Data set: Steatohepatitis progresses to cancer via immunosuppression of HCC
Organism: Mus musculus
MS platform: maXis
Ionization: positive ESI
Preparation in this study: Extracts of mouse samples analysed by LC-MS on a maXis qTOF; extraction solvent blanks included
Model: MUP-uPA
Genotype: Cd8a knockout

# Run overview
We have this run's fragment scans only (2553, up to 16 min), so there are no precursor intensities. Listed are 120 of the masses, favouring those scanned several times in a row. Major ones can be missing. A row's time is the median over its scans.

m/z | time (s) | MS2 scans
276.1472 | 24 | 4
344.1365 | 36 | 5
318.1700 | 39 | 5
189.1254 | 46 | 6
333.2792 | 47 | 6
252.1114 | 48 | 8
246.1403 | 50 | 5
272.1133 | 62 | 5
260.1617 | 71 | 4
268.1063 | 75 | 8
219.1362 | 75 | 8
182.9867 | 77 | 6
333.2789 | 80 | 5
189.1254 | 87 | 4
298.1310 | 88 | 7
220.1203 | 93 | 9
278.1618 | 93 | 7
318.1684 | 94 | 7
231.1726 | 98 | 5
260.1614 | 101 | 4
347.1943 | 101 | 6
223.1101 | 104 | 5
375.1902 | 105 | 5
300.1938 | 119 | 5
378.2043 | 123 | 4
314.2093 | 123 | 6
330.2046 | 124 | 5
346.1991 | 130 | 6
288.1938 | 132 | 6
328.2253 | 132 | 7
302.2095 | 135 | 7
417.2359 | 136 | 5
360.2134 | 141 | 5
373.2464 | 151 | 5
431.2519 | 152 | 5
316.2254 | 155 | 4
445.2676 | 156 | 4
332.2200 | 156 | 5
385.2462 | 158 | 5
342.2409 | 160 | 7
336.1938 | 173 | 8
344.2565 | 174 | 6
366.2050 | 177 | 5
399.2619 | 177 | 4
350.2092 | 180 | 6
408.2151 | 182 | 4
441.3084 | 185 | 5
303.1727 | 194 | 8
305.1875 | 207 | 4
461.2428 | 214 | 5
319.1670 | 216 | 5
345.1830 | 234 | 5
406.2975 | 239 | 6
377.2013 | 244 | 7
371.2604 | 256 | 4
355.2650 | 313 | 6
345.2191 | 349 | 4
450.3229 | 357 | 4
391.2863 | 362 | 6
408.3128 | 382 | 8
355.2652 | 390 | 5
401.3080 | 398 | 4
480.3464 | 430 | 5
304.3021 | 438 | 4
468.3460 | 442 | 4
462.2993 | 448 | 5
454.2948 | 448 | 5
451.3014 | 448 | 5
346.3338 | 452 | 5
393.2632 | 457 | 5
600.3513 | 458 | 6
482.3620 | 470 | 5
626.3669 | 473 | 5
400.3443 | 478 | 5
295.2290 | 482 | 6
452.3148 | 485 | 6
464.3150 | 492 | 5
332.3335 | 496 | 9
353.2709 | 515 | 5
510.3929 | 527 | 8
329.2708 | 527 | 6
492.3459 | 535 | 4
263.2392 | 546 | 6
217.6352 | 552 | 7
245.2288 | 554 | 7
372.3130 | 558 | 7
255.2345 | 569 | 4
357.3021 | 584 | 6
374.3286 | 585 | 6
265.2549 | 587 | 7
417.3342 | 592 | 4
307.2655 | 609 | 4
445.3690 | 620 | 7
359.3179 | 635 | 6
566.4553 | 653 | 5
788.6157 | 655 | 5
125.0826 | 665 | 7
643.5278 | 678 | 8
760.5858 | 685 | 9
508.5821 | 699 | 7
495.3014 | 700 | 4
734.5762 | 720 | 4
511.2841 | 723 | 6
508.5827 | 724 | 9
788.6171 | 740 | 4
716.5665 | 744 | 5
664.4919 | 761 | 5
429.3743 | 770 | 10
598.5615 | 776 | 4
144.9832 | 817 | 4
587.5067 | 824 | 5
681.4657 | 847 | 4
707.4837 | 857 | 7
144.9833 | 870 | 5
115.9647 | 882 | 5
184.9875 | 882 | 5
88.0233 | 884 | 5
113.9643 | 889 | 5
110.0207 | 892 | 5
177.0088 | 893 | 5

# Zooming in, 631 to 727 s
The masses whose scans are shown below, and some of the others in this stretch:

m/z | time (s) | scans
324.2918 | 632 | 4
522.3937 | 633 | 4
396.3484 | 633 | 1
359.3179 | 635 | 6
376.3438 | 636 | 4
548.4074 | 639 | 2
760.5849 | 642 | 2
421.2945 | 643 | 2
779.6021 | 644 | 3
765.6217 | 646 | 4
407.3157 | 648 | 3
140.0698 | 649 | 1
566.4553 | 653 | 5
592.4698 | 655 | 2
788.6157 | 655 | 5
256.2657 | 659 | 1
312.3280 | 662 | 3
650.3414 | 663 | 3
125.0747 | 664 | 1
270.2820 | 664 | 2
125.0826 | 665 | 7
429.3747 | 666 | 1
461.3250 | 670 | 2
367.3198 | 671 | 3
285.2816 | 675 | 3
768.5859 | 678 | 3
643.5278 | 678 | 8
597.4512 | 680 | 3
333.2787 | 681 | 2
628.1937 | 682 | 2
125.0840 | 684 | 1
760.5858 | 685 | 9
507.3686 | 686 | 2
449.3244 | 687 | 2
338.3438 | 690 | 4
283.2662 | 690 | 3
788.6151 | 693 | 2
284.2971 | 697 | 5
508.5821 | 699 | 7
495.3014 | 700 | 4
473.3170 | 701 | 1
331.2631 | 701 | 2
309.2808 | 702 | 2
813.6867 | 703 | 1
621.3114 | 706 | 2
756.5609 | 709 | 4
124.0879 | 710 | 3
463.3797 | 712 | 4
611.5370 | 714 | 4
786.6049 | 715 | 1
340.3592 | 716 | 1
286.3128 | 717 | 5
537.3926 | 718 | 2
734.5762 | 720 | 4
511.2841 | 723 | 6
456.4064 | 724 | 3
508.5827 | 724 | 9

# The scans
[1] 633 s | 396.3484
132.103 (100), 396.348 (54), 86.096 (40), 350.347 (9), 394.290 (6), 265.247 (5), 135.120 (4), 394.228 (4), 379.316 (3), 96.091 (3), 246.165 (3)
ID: C24H45NO3, [M+H]+: FA 18:1 amide of leucine or an isomer (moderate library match). (N-acyl amide).
Peaks: 396.348: C24H46NO3+ (precursor); 350.347: C23H44NO+; 132.103: C6H14NO2+; 86.096: C5H12N+

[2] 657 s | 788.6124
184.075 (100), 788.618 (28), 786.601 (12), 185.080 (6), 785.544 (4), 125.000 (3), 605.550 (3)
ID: Likely formula C44H86NO8P ([M+H]+, ion C44H87NO8P+). Estimated probability 0.93. Likely class: Glycerophospholipids.

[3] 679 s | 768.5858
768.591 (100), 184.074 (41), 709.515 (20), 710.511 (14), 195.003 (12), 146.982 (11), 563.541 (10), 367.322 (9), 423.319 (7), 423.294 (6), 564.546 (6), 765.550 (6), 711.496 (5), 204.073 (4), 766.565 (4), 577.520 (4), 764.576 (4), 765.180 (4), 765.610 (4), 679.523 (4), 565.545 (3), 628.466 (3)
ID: Ion formula probably C42H84NNaO7P+. This scan alone may not settle the call. Estimated probability 0.57.
Peaks: 768.591: C42H84NNaO7P+ (precursor); 710.511: C38H74NNaO7P+; 709.515: C39H75NaO7P+; 195.003: C3H9NaO6P+; 146.982: C2H5NaO4P+

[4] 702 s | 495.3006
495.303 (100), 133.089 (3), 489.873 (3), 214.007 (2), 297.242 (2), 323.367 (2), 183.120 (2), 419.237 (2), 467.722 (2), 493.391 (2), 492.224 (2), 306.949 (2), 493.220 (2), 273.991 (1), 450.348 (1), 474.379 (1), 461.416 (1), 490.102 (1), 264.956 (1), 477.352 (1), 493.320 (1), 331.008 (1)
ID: Composition C29H45NaO3P+; not identified further. This ion alone may not settle the call.

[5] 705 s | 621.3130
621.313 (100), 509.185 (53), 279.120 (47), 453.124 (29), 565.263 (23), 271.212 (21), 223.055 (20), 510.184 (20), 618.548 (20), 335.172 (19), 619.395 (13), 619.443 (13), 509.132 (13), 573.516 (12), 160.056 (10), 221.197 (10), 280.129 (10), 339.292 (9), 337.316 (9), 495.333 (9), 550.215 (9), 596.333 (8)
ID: Likely formula C33H50O7P2 ([M+H]+, ion C33H51O7P2+). This scan alone may not settle the call. Estimated probability 0.87.
Peaks: 621.313: C33H51O7P2+ (precursor); 509.185: C25H35O7P2+; 453.124: C21H27O7P2+; 279.120: C22H15+

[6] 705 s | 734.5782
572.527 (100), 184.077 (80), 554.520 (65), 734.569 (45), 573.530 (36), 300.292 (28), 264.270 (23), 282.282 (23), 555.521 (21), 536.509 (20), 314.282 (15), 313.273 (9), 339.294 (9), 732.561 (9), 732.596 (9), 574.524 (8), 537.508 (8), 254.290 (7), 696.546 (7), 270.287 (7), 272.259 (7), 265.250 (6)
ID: Mass differences fit C6H10O5 to 572.527, C6H12O6 to 554.520. Tentative formulas, best first: C40H80NO10+ 0.21; C47H76NO5+ 0.12. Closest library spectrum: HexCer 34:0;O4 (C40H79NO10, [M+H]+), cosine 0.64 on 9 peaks; too weak to name it. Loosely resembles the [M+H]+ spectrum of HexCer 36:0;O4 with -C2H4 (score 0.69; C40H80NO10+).

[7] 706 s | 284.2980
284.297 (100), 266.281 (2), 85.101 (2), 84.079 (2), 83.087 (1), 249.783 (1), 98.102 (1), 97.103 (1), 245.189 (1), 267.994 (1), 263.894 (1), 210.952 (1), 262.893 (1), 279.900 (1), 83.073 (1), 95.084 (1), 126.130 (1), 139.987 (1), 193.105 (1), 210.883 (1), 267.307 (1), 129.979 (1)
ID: Ion formula probably C18H38NO+. This scan alone may not settle the call.

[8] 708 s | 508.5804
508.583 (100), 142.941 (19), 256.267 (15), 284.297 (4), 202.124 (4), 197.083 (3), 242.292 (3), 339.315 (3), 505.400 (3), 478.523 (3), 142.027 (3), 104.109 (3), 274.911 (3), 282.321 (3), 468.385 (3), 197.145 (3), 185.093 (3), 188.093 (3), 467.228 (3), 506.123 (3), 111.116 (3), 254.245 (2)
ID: Low-mass fragments fit 111.116 C8H15+, 104.109 C5H14NO+.

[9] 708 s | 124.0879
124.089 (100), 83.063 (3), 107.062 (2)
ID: Composition C6H10N3+; not identified further. This scan alone may not settle the call.

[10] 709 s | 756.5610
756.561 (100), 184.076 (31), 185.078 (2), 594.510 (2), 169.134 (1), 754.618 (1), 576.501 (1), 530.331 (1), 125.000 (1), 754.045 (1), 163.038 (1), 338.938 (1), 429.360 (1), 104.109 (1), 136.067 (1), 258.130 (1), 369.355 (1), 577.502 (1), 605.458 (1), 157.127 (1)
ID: Lipid: PC 34:3 (C42H78NO8P, [M+H]+).

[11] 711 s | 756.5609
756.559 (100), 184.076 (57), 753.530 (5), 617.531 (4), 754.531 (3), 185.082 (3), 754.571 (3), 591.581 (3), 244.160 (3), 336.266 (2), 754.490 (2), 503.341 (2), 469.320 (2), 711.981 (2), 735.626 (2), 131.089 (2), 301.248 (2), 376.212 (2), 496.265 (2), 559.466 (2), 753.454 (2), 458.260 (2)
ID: [M+H]+ of PC 34:3, C42H78NO8P (rule-based lipid annotation). Only the total of carbons and double bonds is known.
Peaks: 756.559: C42H79NO8P+ (precursor); 591.581: C39H75O3+; 336.266: C17H39NO3P+

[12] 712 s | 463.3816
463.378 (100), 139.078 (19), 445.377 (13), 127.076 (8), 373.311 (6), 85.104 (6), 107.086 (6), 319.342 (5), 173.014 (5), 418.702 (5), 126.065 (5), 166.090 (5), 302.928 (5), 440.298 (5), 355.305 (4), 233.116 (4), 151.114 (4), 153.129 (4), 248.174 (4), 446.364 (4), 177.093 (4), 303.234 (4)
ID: Ion formula probably C29H51O4+. This scan alone may not settle the call.

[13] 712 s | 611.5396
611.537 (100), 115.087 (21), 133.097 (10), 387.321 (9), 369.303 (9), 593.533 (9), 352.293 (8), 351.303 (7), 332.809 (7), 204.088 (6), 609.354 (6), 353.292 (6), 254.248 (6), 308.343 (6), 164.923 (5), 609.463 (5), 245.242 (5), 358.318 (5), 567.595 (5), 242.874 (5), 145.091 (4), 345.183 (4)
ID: Likely formula C36H70N2O5 ([M+H]+, ion C36H71N2O5+). Estimated probability 0.90. Likely class: Carboxylic acids and derivatives. This scan alone may not settle the call.
Ranked candidates for C36H70N2O5 [M+H]+: CCCCCCCCCCCCCC(=O)OC(CCCCCCCC)CCCCCCCC(=O)NC(CCCN)C(=O)O: 0.06; CCCCCCCCCCCCCC(CC(=O)NC(CCCN)C(=O)O)OC(=O)CCCCCCCCCCCC(C)C (in silico): 0.05; CC(C)CCCCCCCCCCCC(CC(=O)NC(CCCN)C(=O)O)OC(=O)CCCCCCCCCCC(C)C (in silico): 0.03; other: 0.86
Peaks: 611.537: C36H71N2O5+ (precursor); 593.533: C36H69N2O4+; 387.321: C21H43N2O4+; 369.303: C22H41O4+; 351.303: C21H39N2O2+; 254.248: C16H32NO+; 204.088: C8H14NO5+; 133.097: C5H13N2O2+; 115.087: C5H11N2O+

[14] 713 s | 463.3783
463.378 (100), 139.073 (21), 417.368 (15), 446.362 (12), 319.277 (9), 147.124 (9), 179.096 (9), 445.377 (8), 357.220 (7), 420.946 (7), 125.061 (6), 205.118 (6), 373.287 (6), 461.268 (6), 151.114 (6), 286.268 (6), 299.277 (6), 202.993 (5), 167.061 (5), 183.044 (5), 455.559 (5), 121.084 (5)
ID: Ion formula probably C29H51O4+. This scan alone may not settle the call.

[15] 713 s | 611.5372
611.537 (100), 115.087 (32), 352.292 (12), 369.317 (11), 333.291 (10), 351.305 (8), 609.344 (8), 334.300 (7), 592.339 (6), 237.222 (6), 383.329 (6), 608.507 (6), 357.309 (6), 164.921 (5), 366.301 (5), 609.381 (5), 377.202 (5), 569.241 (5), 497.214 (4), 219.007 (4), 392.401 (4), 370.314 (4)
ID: Likely NAOrn 15:0/16:0, CCCCCCCCCCCCCCC(=O)OC(CCCCCCCC)CCCCCCC(=O)NC(CCCN)C(=O)O or a close isomer (C36H70N2O5, [M+H]+). Estimated probability 0.84. Likely class: Carboxylic acids and derivatives. This scan alone may not settle the call.
Ranked candidates for C36H70N2O5 [M+H]+: NAOrn 15:0/16:0, CCCCCCCCCCCCCCC(=O)OC(CCCCCCCC)CCCCCCC(=O)NC(CCCN)C(=O)O: 0.13; CCCCCCCCCCCCCC(=O)OC(CCCCCCCC)CCCCCCCC(=O)NC(CCCN)C(=O)O: 0.11; 5-amino-2-(9-decanoyloxyhenicosanoylamino)pentanoic acid, CCCCCCCCCCCCC(CCCCCCCC(=O)NC(CCCN)C(=O)O)OC(=O)CCCCCCCCC: 0.06; 5-amino-2-(9-undecanoyloxyicosanoylamino)pentanoic acid, CCCCCCCCCCCC(CCCCCCCC(=O)NC(CCCN)C(=O)O)OC(=O)CCCCCCCCCC: 0.05; (3-(tetradecanoyloxy)hexadecanoyl)lysine, CCCCCCCCCCCCCC(=O)OC(CCCCCCCCCCCCC)CC(=O)NC(CCCCN)C(=O)O: 0.04; other: 0.61
Peaks: 611.537: C36H71N2O5+ (precursor); 383.329: C22H43N2O3+; 369.317: C21H41N2O3+; 366.301: C22H40NO3+; 351.305: C21H39N2O2+; 333.291: C21H37N2O+; 237.222: C16H29O+; 115.087: C5H11N2O+

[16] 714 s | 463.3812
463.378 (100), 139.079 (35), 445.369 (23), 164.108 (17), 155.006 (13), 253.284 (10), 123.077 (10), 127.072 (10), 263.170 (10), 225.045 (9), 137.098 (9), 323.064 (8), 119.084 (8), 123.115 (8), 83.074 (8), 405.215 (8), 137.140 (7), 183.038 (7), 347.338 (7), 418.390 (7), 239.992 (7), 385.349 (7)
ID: Ion formula probably C29H51O4+. This scan alone may not settle the call.

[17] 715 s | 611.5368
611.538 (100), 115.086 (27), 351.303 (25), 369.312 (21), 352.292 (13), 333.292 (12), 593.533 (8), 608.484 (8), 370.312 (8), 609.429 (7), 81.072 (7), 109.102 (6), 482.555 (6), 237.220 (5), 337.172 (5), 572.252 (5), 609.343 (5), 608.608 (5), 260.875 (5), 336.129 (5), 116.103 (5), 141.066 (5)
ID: Likely NAOrn 15:0/16:0, CCCCCCCCCCCCCCC(=O)OC(CCCCCCCC)CCCCCCC(=O)NC(CCCN)C(=O)O or a close isomer (C36H70N2O5, [M+H]+). Estimated probability 0.74. Likely class: Carboxylic acids and derivatives.
Ranked candidates for C36H70N2O5 [M+H]+: NAOrn 15:0/16:0, CCCCCCCCCCCCCCC(=O)OC(CCCCCCCC)CCCCCCC(=O)NC(CCCN)C(=O)O: 0.23; CCCCCCCCCCCCCC(=O)OC(CCCCCCCC)CCCCCCCC(=O)NC(CCCN)C(=O)O: 0.09; 5-amino-2-(9-dodecanoyloxynonadecanoylamino)pentanoic acid, CCCCCCCCCCCC(=O)OC(CCCCCCCCCC)CCCCCCCC(=O)NC(CCCN)C(=O)O: 0.03; other: 0.65
Peaks: 611.538: C36H71N2O5+ (precursor); 593.533: C36H69N2O4+; 369.312: C21H41N2O3+; 351.303: C21H39N2O2+; 333.292: C21H37N2O+; 237.220: C16H29O+; 141.066: C6H9N2O2+; 115.086: C5H11N2O+; 109.102: C8H13+; 81.072: C6H9+

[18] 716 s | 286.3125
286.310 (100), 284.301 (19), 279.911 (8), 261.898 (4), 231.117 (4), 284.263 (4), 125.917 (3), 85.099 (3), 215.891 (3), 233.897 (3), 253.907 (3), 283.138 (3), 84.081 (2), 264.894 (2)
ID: Composition C18H40NO+; not identified further. This scan alone may not settle the call.

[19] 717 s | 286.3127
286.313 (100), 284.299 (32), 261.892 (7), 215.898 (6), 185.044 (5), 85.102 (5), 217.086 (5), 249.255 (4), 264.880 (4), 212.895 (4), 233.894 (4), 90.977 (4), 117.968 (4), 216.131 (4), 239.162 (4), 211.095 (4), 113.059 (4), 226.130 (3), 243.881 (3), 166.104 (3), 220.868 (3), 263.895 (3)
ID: Composition C18H40NO+; not identified further. This scan alone may not settle the call.

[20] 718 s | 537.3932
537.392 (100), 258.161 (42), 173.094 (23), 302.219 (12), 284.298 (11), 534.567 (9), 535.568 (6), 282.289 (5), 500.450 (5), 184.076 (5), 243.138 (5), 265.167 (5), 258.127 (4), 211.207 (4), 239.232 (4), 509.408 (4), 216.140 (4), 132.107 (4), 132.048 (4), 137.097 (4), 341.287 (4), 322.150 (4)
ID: Ion formula probably C33H54NaO4+. This ion alone may not settle the call. Estimated probability 0.84.
Peaks: 537.392: C33H54NaO4+ (precursor); 211.207: C14H27O+; 173.094: C10H14NaO+; 137.097: C9H13O+

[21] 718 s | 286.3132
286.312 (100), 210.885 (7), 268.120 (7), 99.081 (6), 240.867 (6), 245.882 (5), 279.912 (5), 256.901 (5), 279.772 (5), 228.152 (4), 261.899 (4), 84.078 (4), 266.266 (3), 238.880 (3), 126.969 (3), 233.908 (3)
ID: Ion formula probably C18H40NO+. This scan alone may not settle the call.

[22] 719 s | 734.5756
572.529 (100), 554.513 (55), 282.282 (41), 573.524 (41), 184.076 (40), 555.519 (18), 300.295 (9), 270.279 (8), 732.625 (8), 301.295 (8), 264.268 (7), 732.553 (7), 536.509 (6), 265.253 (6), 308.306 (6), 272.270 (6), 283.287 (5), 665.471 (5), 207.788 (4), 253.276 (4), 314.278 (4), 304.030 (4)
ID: Mass differences fit C6H10O5 to 572.529, C6H12O6 to 554.513. Tentative formulas, best first: C40H81NO8P+ 0.27; C47H76NO5+ 0.11. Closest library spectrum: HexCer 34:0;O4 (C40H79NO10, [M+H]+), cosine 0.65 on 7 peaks; too weak to name it.

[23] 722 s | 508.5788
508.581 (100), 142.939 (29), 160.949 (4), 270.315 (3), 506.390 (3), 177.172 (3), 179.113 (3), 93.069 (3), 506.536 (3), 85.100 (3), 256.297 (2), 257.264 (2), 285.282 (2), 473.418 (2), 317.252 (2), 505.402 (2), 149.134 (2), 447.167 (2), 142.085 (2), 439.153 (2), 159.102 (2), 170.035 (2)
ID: Low-mass fragments fit 149.134 C11H17+, 85.100 C6H13+.

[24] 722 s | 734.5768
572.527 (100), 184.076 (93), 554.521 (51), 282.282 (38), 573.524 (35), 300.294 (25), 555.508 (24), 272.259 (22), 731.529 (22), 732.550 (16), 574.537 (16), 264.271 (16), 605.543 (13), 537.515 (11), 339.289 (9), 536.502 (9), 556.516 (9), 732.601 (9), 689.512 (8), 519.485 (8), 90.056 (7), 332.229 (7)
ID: Mass differences fit C6H10O5 to 572.527. Low-mass fragments fit 90.056 C3H8NO2+. Tentative formulas, best first: C40H81NO8P+ 0.18. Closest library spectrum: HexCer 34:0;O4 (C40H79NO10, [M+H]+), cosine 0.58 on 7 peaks; too weak to name it.

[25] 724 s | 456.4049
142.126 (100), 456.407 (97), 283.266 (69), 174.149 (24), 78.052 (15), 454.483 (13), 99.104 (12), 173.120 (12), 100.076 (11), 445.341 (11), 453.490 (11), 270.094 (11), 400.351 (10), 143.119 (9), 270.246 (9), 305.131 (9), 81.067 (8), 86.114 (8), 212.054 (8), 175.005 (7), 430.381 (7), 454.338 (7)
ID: Ion formula probably C27H54NO4+.

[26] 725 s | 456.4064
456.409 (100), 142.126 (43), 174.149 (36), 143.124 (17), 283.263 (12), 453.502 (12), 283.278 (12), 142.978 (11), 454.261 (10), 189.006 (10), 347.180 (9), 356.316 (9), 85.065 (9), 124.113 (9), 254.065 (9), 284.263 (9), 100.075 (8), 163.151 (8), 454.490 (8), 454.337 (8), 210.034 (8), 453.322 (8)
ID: Ion formula probably C27H54NO4+.

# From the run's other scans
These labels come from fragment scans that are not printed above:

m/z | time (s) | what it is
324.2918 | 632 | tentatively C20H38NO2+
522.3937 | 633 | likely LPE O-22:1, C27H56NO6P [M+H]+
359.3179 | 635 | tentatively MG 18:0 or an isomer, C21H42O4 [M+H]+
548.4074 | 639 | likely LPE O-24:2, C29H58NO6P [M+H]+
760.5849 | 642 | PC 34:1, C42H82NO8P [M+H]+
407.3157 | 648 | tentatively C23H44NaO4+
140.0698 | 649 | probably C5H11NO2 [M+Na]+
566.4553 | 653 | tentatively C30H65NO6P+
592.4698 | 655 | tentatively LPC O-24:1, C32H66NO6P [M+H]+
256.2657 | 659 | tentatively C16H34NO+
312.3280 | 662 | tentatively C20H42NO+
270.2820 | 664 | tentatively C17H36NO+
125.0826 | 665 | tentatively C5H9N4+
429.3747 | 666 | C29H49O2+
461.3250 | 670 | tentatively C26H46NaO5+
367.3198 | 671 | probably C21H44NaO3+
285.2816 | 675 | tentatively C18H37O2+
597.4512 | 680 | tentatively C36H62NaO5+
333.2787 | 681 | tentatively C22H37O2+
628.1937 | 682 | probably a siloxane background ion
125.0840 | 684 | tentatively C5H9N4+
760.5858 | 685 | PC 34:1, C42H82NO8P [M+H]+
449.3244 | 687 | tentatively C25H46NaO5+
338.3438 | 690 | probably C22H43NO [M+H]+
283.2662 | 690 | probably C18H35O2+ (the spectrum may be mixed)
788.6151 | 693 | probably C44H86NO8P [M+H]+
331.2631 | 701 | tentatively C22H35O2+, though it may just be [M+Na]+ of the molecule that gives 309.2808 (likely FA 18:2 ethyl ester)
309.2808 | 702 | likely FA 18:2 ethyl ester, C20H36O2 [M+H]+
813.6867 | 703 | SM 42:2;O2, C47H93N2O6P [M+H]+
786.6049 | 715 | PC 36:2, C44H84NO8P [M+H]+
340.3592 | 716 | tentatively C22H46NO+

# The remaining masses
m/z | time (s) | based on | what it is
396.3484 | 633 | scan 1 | tentatively FA 18:1 amide of leucine or an isomer, C24H45NO3 [M+H]+
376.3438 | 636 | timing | probably [M+NH4]+ of the molecule that gives 359.3179 (tentatively MG 18:0 or an isomer)
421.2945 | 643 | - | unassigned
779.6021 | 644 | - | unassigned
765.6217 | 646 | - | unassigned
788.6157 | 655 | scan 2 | probably C44H86NO8P [M+H]+
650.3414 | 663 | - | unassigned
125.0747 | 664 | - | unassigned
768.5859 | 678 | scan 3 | tentatively C42H84NNaO7P+
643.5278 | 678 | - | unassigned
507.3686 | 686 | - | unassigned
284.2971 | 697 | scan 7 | tentatively C18H38NO+
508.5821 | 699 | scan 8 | unassigned
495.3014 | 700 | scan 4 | probably C29H45NaO3P+
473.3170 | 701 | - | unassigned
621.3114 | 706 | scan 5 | probably C33H50O7P2 [M+H]+
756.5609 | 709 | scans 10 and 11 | PC 34:3, C42H78NO8P [M+H]+
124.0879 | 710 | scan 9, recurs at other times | probably C6H10N3+ (perhaps background, or a peak's tail)
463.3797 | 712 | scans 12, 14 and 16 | tentatively C29H51O4+
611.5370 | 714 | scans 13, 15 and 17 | likely NAOrn 15:0/16:0 or an isomer, C36H70N2O5 [M+H]+
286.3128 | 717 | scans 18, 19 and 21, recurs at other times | probably C18H40NO+ (perhaps background, or a peak's tail)
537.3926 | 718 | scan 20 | tentatively C33H54NaO4+
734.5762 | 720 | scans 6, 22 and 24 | unassigned
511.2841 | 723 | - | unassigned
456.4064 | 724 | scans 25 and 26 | tentatively C27H54NO4+
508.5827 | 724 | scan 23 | unassigned

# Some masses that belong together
- At 635 s, 2 masses probably come from one molecule, tentatively MG 18:0 or an isomer (C21H42O4): 359.3179 [M+H]+ and 376.3438 [M+NH4]+.